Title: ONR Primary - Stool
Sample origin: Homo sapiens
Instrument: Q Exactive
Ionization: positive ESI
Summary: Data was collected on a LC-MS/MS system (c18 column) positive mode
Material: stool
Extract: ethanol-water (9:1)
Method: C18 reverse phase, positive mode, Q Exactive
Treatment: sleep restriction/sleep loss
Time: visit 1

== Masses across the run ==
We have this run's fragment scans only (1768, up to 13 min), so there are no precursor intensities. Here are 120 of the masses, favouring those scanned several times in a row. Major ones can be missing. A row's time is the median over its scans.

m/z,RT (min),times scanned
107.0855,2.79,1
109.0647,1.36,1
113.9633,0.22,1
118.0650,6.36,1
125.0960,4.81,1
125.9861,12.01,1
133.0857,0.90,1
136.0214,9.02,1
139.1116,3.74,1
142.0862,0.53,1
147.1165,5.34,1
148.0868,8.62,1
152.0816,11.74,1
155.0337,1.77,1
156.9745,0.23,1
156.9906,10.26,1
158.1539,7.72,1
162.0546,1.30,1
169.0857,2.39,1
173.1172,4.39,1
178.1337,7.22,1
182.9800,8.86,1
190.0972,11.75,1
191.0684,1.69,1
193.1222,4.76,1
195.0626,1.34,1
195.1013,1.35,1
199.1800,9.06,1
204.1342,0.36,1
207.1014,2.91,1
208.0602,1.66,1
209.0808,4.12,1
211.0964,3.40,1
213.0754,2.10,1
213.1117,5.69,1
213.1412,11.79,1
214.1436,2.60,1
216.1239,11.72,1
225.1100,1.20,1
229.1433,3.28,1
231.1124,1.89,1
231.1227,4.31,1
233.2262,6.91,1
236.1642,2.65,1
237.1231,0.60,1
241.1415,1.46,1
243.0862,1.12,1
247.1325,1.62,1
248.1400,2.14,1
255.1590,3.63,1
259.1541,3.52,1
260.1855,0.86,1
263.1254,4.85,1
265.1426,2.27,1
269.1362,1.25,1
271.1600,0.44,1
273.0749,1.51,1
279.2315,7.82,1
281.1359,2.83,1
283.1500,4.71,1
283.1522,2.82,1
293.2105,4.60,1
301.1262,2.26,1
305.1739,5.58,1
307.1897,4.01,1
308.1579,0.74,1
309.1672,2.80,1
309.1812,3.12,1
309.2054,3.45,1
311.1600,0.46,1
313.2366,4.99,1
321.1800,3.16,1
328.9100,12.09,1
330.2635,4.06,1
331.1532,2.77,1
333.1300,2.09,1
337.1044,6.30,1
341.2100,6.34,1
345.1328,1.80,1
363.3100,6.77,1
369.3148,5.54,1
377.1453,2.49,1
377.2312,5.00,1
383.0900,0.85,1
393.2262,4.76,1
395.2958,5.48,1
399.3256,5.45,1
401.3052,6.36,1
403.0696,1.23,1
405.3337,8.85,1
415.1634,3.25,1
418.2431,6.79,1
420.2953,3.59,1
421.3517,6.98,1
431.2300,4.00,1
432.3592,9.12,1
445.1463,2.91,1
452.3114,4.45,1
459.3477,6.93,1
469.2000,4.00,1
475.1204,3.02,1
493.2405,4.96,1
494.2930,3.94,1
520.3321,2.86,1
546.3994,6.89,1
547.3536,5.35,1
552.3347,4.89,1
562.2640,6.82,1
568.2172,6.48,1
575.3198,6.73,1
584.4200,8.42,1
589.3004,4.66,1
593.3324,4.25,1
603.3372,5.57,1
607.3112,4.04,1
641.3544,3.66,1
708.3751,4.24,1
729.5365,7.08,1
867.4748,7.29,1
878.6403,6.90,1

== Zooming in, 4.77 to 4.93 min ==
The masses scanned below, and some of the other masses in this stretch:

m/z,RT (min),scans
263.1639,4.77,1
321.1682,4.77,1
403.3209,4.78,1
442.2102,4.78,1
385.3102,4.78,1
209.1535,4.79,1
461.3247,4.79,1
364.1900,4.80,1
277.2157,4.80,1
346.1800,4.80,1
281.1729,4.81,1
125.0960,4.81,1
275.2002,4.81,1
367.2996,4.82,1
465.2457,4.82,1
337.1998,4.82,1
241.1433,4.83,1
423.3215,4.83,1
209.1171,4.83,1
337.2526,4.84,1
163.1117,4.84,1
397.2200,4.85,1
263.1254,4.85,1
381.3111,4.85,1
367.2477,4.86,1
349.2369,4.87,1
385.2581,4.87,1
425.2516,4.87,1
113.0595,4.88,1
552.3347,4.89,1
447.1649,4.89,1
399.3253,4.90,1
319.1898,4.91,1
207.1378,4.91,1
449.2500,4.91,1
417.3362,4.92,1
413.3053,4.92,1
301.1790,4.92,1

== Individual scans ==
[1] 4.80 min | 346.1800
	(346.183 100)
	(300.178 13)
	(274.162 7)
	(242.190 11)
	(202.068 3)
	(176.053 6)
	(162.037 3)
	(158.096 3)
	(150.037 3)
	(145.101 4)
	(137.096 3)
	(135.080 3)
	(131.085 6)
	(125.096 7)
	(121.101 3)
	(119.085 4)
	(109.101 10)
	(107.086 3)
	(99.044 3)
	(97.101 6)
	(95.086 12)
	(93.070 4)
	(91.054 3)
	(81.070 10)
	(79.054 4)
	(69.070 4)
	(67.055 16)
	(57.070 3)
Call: Small ions: 158.096 C11H12N+, 145.101 C11H13+, 137.096 C9H13O+, 131.085 C10H11+, 125.096 C8H13O+, 121.101 C9H13+, 119.085 C9H11+, 109.101 C8H13+, 107.086 C8H11+, 99.044 C5H7O2+, 97.101 C7H13+, 95.086 C7H11+, 93.070 C7H9+, 91.054 C7H7+, 81.070 C6H9+, 79.054 C6H7+, 69.070 C5H9+, 67.055 C5H7+, 57.070 C4H9+. Formula: undetermined. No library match.

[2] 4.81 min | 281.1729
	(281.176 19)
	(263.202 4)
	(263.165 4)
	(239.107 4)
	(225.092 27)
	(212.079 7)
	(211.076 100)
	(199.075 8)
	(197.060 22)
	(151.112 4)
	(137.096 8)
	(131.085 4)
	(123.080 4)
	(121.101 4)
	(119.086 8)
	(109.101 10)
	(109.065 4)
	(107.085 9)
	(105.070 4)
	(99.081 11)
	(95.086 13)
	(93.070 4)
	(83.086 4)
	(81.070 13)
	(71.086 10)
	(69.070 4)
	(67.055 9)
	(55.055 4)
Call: Ion formula probably C16H25O4+. Some main peaks are unassigned, so the spectrum may be mixed.

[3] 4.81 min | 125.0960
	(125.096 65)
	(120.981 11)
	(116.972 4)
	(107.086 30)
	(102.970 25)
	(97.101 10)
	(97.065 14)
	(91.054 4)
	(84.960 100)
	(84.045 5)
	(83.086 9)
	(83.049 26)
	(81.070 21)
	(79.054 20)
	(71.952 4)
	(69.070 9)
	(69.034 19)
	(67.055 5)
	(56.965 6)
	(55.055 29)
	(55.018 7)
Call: Likely formula C8H12O ([M+H]+, ion C8H13O+).
Chance of each structure for C8H12O [M+H]+: 3,5-Dimethyl-2-cyclohexen-1-one, CC1=CC(=O)CC(C)C1, p=0.04; 3,4-dimethylcyclohex-2-en-1-one, CC1=CC(=O)CCC1C, p=0.04; 2,5-dimethylcyclohex-2-en-1-one, CC1=CCC(C)CC1=O, p=0.04; other, p=0.88
Peaks: 55.018: C3H3O+ (C5H10 lost); 55.055: C4H7+ (C4H6O lost); 67.055: C5H7+ (C3H6O lost); 69.034: C4H5O+ (C4H8 lost); 69.070: C5H9+ (C3H4O lost); 79.054: C6H7+ (C2H6O lost); 81.070: C6H9+ (C2H4O lost); 83.049: C5H7O+ (C3H6 lost); 83.086: C6H11+ (C2H2O lost); 97.065: C6H9O+ (C2H4 lost); 97.101: C7H13+ (CO lost); 107.086: C8H11+ (H2O lost); 125.096: precursor

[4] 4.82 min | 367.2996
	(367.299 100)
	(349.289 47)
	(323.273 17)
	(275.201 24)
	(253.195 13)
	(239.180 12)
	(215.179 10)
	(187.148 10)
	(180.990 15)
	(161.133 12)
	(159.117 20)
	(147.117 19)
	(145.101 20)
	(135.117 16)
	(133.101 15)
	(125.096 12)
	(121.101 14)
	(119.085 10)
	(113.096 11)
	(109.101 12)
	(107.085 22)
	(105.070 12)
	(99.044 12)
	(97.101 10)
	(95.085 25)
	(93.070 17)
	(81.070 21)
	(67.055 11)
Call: Composition C26H39O+; not identified further.
Peaks: 67.055: C5H7+; 81.070: C6H9+; 93.070: C7H9+; 95.085: C7H11+; 97.101: C7H13+; 105.070: C8H9+; 107.085: C8H11+; 109.101: C8H13+; 113.096: C7H13O+; 119.085: C9H11+; 121.101: C9H13+; 125.096: C8H13O+; 133.101: C10H13+; 135.117: C10H15+; 145.101: C11H13+; 147.117: C11H15+; 159.117: C12H15+; 161.133: C12H17+; 187.148: C14H19+; 215.179: C16H23+; 239.180: C18H23+; 253.195: C19H25+; 323.273: C24H35+ (C2H4O lost); 349.289: C26H37+ (H2O lost); 367.299: precursor

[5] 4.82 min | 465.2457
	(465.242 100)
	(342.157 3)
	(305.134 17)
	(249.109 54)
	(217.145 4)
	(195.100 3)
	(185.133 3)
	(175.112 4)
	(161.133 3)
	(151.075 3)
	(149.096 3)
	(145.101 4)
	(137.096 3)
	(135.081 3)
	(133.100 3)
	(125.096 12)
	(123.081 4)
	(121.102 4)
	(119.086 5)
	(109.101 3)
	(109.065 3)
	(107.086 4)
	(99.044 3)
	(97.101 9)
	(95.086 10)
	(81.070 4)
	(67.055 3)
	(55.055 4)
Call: Small ions: 161.133 C12H17+, 149.096 C10H13O+, 145.101 C11H13+, 137.096 C9H13O+, 135.081 C9H11O+, 125.096 C8H13O+, 123.081 C8H11O+, 121.102 C9H13+, 119.086 C9H11+, 109.101 C8H13+, 109.065 C7H9O+, 107.086 C8H11+, 99.044 C5H7O2+, 97.101 C7H13+, 95.086 C7H11+, 81.070 C6H9+, 67.055 C5H7+, 55.055 C4H7+. Formula: undetermined. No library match.

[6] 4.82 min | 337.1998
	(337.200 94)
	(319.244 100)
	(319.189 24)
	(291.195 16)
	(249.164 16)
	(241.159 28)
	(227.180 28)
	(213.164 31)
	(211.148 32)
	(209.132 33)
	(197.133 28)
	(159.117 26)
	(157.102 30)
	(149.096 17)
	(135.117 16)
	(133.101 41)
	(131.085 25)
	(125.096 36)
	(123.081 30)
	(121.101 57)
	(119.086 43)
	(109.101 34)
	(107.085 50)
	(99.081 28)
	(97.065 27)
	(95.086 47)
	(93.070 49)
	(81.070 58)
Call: Ion formula probably C19H29O5+. A better scan would help confirm this.
Peaks: 81.070: C6H9+; 93.070: C7H9+; 95.086: C7H11+; 97.065: C6H9O+; 99.081: C6H11O+; 107.085: C8H11+; 109.101: C8H13+; 119.086: C9H11+; 121.101: C9H13+; 123.081: C8H11O+; 125.096: C8H13O+; 131.085: C10H11+; 133.101: C10H13+; 135.117: C10H15+; 149.096: C10H13O+; 157.102: C12H13+; 159.117: C12H15+; 209.132: C16H17+; 211.148: C16H19+; 213.164: C16H21+; 227.180: C17H23+; 241.159: C17H21O+; 291.195: C18H27O3+ (CH2O2 lost); 319.189: C19H27O4+ (H2O lost); 337.200: precursor

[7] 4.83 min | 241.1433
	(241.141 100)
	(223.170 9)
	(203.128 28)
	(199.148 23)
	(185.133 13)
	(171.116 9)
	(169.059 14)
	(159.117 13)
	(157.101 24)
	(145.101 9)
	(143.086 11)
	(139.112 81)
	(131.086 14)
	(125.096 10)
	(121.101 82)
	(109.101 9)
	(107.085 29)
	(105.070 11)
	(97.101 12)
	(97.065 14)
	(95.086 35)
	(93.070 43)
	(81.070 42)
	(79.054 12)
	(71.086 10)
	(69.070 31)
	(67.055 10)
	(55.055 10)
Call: Mass differences fit C5H8O4 to 109.101, C6H10O4 to 95.086. Formula candidates: C13H21O4+ 0.72. Top candidate: [M+H]+ of C13H20O4. If C13H21O4+: assigned ions: 203.128 C10H19O4+, 159.117 C12H15+, 157.101 C12H13+, 145.101 C11H13+, 143.086 C11H11+, 139.112 C9H15O+, 131.086 C10H11+, 125.096 C8H13O+, 121.101 C9H13+, 109.101 C8H13+, 107.085 C8H11+, 105.070 C8H9+, 97.101 C7H13+, 97.065 C6H9O+, 95.086 C7H11+, 93.070 C7H9+, 81.070 C6H9+, 79.054 C6H7+, 71.086 C5H11+, 69.070 C5H9+, 67.055 C5H7+, 55.055 C4H7+. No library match. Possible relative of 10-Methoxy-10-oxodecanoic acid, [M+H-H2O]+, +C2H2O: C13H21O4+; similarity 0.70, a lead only.

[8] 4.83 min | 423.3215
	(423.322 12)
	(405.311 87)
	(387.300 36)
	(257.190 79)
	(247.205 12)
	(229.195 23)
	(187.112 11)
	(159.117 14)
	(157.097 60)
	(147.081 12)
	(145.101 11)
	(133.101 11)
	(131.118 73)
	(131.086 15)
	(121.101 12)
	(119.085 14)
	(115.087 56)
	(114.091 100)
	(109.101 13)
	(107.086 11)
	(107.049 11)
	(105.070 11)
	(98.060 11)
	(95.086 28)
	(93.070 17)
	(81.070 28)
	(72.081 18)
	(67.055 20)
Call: Likely formula C24H42N2O4 ([M+H]+, ion C24H43N2O4+).
Peaks: 67.055: C5H7+; 72.081: C4H10N+; 81.070: C6H9+; 93.070: C7H9+; 95.086: C7H11+; 98.060: C5H8NO+; 105.070: C8H9+; 107.049: C7H7O+; 107.086: C8H11+; 109.101: C8H13+; 114.091: C6H12NO+; 115.087: C5H11N2O+; 119.085: C9H11+; 121.101: C9H13+; 131.086: C10H11+; 131.118: C6H15N2O+; 133.101: C10H13+; 145.101: C11H13+; 147.081: C10H11O+; 157.097: C7H13N2O2+; 159.117: C12H15+; 187.112: C13H15O+; 229.195: C17H25+; 247.205: C17H27O+; 387.300: C24H39N2O2+ (2 H2O lost); 405.311: C24H41N2O3+ (H2O lost); 423.322: precursor

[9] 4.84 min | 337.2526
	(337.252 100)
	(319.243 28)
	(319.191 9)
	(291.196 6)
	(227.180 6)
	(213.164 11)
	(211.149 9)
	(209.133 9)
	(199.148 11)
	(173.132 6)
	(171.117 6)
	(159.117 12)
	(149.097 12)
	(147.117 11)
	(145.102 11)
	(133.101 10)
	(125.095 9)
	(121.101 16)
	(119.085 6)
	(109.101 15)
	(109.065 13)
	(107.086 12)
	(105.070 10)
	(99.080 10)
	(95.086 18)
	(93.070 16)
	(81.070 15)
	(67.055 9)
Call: Composition C24H33O+; not identified further.
Peaks: 67.055: C5H7+; 81.070: C6H9+; 93.070: C7H9+; 95.086: C7H11+; 99.080: C6H11O+; 105.070: C8H9+; 107.086: C8H11+; 109.065: C7H9O+; 109.101: C8H13+; 119.085: C9H11+; 121.101: C9H13+; 125.095: C8H13O+; 133.101: C10H13+; 145.102: C11H13+; 147.117: C11H15+; 149.097: C10H13O+; 159.117: C12H15+; 171.117: C13H15+; 173.132: C13H17+; 199.148: C15H19+; 209.133: C16H17+; 211.149: C16H19+; 213.164: C16H21+; 227.180: C17H23+; 337.252: precursor

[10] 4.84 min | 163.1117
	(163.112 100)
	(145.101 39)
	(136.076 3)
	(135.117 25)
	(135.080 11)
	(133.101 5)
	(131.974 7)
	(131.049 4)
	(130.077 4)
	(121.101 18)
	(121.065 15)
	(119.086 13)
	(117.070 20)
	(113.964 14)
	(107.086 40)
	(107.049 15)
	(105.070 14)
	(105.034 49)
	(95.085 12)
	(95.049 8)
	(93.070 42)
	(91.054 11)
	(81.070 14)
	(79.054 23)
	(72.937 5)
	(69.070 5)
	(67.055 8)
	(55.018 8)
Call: Composition C11H15O+; not identified further.
Peaks: 55.018: C3H3O+; 67.055: C5H7+ (C6H8O lost); 69.070: C5H9+ (C6H6O lost); 79.054: C6H7+ (C5H8O lost); 81.070: C6H9+ (C5H6O lost); 91.054: C7H7+ (C4H8O lost); 93.070: C7H9+ (C4H6O lost); 95.049: C6H7O+ (C5H8 lost); 95.085: C7H11+ (C4H4O lost); 105.034: C7H5O+ (C4H10 lost); 105.070: C8H9+ (C3H6O lost); 107.049: C7H7O+ (C4H8 lost); 107.086: C8H11+ (C3H4O lost); 117.070: C9H9+ (C2H6O lost); 119.086: C9H11+ (C2H4O lost); 121.065: C8H9O+ (C3H6 lost); 121.101: C9H13+ (C2H2O lost); 133.101: C10H13+ (CH2O lost); 135.080: C9H11O+ (C2H4 lost); 135.117: C10H15+ (CO lost); 145.101: C11H13+ (H2O lost); 163.112: precursor

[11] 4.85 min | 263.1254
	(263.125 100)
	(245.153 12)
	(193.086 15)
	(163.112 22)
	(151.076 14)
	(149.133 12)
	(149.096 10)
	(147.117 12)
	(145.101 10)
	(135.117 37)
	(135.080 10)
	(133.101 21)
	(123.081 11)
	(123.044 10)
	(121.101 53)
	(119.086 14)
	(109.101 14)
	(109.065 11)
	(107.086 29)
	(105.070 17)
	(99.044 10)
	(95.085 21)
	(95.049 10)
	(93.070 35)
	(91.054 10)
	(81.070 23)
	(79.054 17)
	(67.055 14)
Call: Ion formula probably C13H20NaO4+. This ion alone may not settle the call.
Peaks: 67.055: C5H7+; 79.054: C6H7+; 81.070: C6H9+; 91.054: C7H7+; 93.070: C7H9+; 95.049: C6H7O+; 95.085: C7H11+; 99.044: C5H7O2+; 105.070: C8H9+; 107.086: C8H11+; 109.065: C7H9O+; 109.101: C8H13+; 119.086: C9H11+; 121.101: C9H13+; 123.044: C7H7O2+; 123.081: C8H11O+; 133.101: C10H13+; 135.080: C9H11O+; 135.117: C10H15+; 145.101: C11H13+; 147.117: C11H15+; 149.096: C10H13O+; 149.133: C11H17+; 151.076: C9H11O2+; 163.112: C11H15O+; 193.086: C11H13O3+; 263.125: precursor

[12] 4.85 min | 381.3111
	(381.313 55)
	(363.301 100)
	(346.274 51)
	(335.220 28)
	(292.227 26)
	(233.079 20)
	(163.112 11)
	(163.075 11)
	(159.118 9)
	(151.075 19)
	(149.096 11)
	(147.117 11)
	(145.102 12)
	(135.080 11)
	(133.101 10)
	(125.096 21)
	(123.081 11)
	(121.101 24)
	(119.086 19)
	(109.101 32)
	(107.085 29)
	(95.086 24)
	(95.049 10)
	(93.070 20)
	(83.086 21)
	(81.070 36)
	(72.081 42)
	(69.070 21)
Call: Ion formula probably C22H41N2O3+.
Peaks: 69.070: C5H9+; 72.081: C4H10N+; 81.070: C6H9+; 83.086: C6H11+; 93.070: C7H9+; 95.049: C6H7O+; 95.086: C7H11+; 107.085: C8H11+; 109.101: C8H13+; 119.086: C9H11+; 121.101: C9H13+; 123.081: C8H11O+; 125.096: C8H13O+; 133.101: C10H13+; 135.080: C9H11O+; 145.102: C11H13+; 147.117: C11H15+; 149.096: C10H13O+; 151.075: C9H11O2+; 159.118: C12H15+; 163.075: C10H11O2+; 163.112: C11H15O+; 292.227: C18H30NO2+ (C4H11NO lost); 346.274: C22H36NO2+ (H2O + NH3 lost); 363.301: C22H39N2O2+ (H2O lost); 381.313: precursor

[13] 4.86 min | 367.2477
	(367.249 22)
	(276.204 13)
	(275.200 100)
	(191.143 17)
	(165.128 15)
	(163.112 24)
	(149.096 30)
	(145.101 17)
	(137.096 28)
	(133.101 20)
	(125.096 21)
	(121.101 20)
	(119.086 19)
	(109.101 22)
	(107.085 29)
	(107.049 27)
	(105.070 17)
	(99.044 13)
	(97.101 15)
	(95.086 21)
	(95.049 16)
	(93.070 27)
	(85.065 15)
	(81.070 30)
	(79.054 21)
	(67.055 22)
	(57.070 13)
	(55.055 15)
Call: Tentatively the lipid MG 18:4;O (C21H34O5, [M+H]+).
Peaks: 55.055: C4H7+; 57.070: C4H9+; 67.055: C5H7+; 79.054: C6H7+; 81.070: C6H9+; 85.065: C5H9O+; 93.070: C7H9+; 95.049: C6H7O+; 95.086: C7H11+; 97.101: C7H13+; 99.044: C5H7O2+; 105.070: C8H9+; 107.049: C7H7O+; 107.085: C8H11+; 109.101: C8H13+; 119.086: C9H11+; 121.101: C9H13+; 125.096: C8H13O+; 133.101: C10H13+; 137.096: C9H13O+; 145.101: C11H13+; 149.096: C10H13O+; 163.112: C11H15O+; 165.128: C11H17O+; 191.143: C13H19O+; 275.200: C18H27O2+ (C3H8O3 lost); 367.249: precursor

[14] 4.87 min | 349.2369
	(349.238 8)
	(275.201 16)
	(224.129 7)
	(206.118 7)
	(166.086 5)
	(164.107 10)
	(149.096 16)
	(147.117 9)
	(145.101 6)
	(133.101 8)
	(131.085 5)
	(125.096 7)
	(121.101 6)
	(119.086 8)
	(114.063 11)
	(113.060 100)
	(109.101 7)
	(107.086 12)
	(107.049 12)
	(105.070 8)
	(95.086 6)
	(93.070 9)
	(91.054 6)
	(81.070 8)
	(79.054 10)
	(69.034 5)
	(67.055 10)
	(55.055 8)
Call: Appears at about the same time as scan 13, and the two masses fit one molecule, C21H34O5, as [M+H]+ there and [M+H-H2O]+ here. So this ion is probably C21H33O4+.
Peaks: 55.055: C4H7+; 67.055: C5H7+; 69.034: C4H5O+; 79.054: C6H7+; 81.070: C6H9+; 91.054: C7H7+; 93.070: C7H9+; 95.086: C7H11+; 105.070: C8H9+; 107.049: C7H7O+; 107.086: C8H11+; 109.101: C8H13+; 113.060: C6H9O2+; 119.086: C9H11+; 121.101: C9H13+; 125.096: C8H13O+; 131.085: C10H11+; 133.101: C10H13+; 145.101: C11H13+; 147.117: C11H15+; 149.096: C10H13O+; 275.201: C18H27O2+ (C3H6O2 lost); 349.238: precursor

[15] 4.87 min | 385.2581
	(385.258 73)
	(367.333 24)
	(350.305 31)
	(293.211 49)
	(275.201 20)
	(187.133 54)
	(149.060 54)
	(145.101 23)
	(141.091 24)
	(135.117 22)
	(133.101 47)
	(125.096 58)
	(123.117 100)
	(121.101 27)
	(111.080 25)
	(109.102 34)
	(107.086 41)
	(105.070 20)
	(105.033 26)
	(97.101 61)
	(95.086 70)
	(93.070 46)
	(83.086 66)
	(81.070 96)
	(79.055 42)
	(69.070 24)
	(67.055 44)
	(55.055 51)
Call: Ion formula probably C21H37O6+.
Peaks: 55.055: C4H7+; 67.055: C5H7+; 69.070: C5H9+; 79.055: C6H7+; 81.070: C6H9+; 83.086: C6H11+; 93.070: C7H9+; 95.086: C7H11+; 97.101: C7H13+; 105.033: C7H5O+; 105.070: C8H9+; 107.086: C8H11+; 109.102: C8H13+; 111.080: C7H11O+; 121.101: C9H13+; 123.117: C9H15+; 125.096: C8H13O+; 133.101: C10H13+; 135.117: C10H15+; 141.091: C8H13O2+; 145.101: C11H13+; 149.060: C9H9O2+; 187.133: C10H19O3+; 275.201: C18H27O2+; 293.211: C18H29O3+ (C3H8O3 lost); 385.258: precursor

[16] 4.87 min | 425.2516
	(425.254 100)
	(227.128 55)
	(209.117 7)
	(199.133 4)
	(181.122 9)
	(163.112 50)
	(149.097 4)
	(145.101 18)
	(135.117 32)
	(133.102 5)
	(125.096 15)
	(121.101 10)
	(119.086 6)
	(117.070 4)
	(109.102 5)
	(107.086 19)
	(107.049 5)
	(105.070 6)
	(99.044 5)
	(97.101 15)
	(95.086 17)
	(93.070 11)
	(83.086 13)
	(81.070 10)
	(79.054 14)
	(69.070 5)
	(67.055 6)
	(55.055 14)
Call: Likely formula C23H36O7 ([M+H]+, ion C23H37O7+).
Peaks: 55.055: C4H7+; 67.055: C5H7+; 69.070: C5H9+; 79.054: C6H7+; 81.070: C6H9+; 83.086: C6H11+; 93.070: C7H9+; 95.086: C7H11+; 97.101: C7H13+; 99.044: C5H7O2+; 105.070: C8H9+; 107.049: C7H7O+; 107.086: C8H11+; 109.102: C8H13+; 117.070: C9H9+; 119.086: C9H11+; 121.101: C9H13+; 125.096: C8H13O+; 133.102: C10H13+; 135.117: C10H15+; 145.101: C11H13+; 149.097: C10H13O+; 163.112: C11H15O+; 181.122: C11H17O2+; 199.133: C11H19O3+; 209.117: C12H17O3+; 227.128: C12H19O4+; 425.254: precursor

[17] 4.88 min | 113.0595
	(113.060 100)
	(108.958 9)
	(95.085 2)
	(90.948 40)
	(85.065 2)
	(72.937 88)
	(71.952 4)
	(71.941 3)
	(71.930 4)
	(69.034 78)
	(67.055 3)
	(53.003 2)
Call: Composition C6H9O2+; not identified further.

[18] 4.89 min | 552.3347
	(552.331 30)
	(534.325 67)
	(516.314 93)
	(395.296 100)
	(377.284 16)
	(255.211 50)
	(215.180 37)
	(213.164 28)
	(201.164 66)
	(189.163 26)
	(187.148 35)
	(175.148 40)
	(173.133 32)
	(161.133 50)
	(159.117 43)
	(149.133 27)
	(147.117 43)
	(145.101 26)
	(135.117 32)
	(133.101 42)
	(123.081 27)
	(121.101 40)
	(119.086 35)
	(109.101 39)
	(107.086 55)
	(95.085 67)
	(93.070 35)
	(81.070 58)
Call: Composition C30H50NO6S+; not identified further. Likely class: Steroids and steroid derivatives.
Peaks: 81.070: C6H9+; 93.070: C7H9+; 95.085: C7H11+; 107.086: C8H11+; 109.101: C8H13+; 119.086: C9H11+; 121.101: C9H13+; 123.081: C8H11O+; 133.101: C10H13+; 135.117: C10H15+; 145.101: C11H13+; 147.117: C11H15+; 149.133: C11H17+; 159.117: C12H15+; 161.133: C12H17+; 173.133: C13H17+; 175.148: C13H19+; 187.148: C14H19+; 189.163: C14H21+; 201.164: C15H21+; 213.164: C16H21+; 215.180: C16H23+; 255.211: C19H27+; 377.284: C27H37O+; 395.296: C27H39O2+; 516.314: C30H46NO4S+ (2 H2O lost); 534.325: C30H48NO5S+ (H2O lost); 552.331: precursor

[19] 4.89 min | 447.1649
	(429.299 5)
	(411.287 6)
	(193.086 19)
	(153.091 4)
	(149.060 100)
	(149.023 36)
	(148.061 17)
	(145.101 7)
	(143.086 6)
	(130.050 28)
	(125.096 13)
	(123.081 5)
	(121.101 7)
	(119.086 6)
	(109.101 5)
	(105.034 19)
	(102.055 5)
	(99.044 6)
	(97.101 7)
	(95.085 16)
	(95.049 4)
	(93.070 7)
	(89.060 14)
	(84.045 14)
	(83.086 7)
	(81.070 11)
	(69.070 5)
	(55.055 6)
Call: Ion formula probably C23H27O9+.
Chance of each structure for C23H26O9 [M+H]+: O=C(OCCOCCOC(=O)c1ccccc1C(=O)OCCOCCO)c1ccccc1 (in silico), p=0.09; O=C(OCCOCCOCCOCCOC(=O)c1ccccc1C(=O)O)c1ccccc1 (in silico), p=0.03; other, p=0.88
Peaks: 55.055: C4H7+; 69.070: C5H9+; 81.070: C6H9+; 83.086: C6H11+; 89.060: C4H9O2+; 93.070: C7H9+; 95.049: C6H7O+; 95.085: C7H11+; 97.101: C7H13+; 99.044: C5H7O2+; 105.034: C7H5O+; 109.101: C8H13+; 119.086: C9H11+; 121.101: C9H13+; 123.081: C8H11O+; 125.096: C8H13O+; 143.086: C11H11+; 145.101: C11H13+; 149.023: C8H5O3+; 149.060: C9H9O2+; 153.091: C9H13O2+; 193.086: C11H13O3+

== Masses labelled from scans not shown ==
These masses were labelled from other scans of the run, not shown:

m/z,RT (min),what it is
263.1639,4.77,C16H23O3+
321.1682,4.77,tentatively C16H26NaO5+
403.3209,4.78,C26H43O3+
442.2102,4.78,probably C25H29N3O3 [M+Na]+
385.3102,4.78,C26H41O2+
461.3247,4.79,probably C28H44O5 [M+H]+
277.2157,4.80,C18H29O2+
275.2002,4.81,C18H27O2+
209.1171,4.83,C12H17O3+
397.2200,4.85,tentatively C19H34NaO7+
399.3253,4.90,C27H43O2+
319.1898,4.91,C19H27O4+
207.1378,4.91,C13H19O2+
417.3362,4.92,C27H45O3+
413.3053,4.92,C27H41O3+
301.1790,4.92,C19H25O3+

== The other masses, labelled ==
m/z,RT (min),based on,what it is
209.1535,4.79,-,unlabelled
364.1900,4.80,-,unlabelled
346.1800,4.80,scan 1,unlabelled
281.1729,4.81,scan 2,tentatively C16H25O4+ (the spectrum may be mixed)
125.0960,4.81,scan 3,probably C8H12O [M+H]+
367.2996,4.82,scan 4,C26H39O+
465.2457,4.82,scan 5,unlabelled
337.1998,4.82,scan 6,tentatively C19H29O5+
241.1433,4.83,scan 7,unlabelled
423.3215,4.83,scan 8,probably C24H42N2O4 [M+H]+
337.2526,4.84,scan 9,C24H33O+
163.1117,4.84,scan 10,C11H15O+
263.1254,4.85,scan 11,tentatively C13H20NaO4+
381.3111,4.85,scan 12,tentatively C22H41N2O3+
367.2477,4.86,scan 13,"tentatively MG 18:4;O, C21H34O5 [M+H]+"
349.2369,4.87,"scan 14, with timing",probably [M+H-H2O]+ of the molecule that gives 367.2477 (tentatively MG 18:4;O)
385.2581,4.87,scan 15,tentatively C21H37O6+
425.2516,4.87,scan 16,probably C23H36O7 [M+H]+
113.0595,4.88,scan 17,probably C6H9O2+
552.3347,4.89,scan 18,C30H50NO6S+
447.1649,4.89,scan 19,tentatively C23H27O9+
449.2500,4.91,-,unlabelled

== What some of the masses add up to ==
- At 4.86 min, 2 masses probably come from one molecule, tentatively MG 18:4;O (C21H34O5): 367.2477 [M+H]+ and 349.2369 [M+H-H2O]+.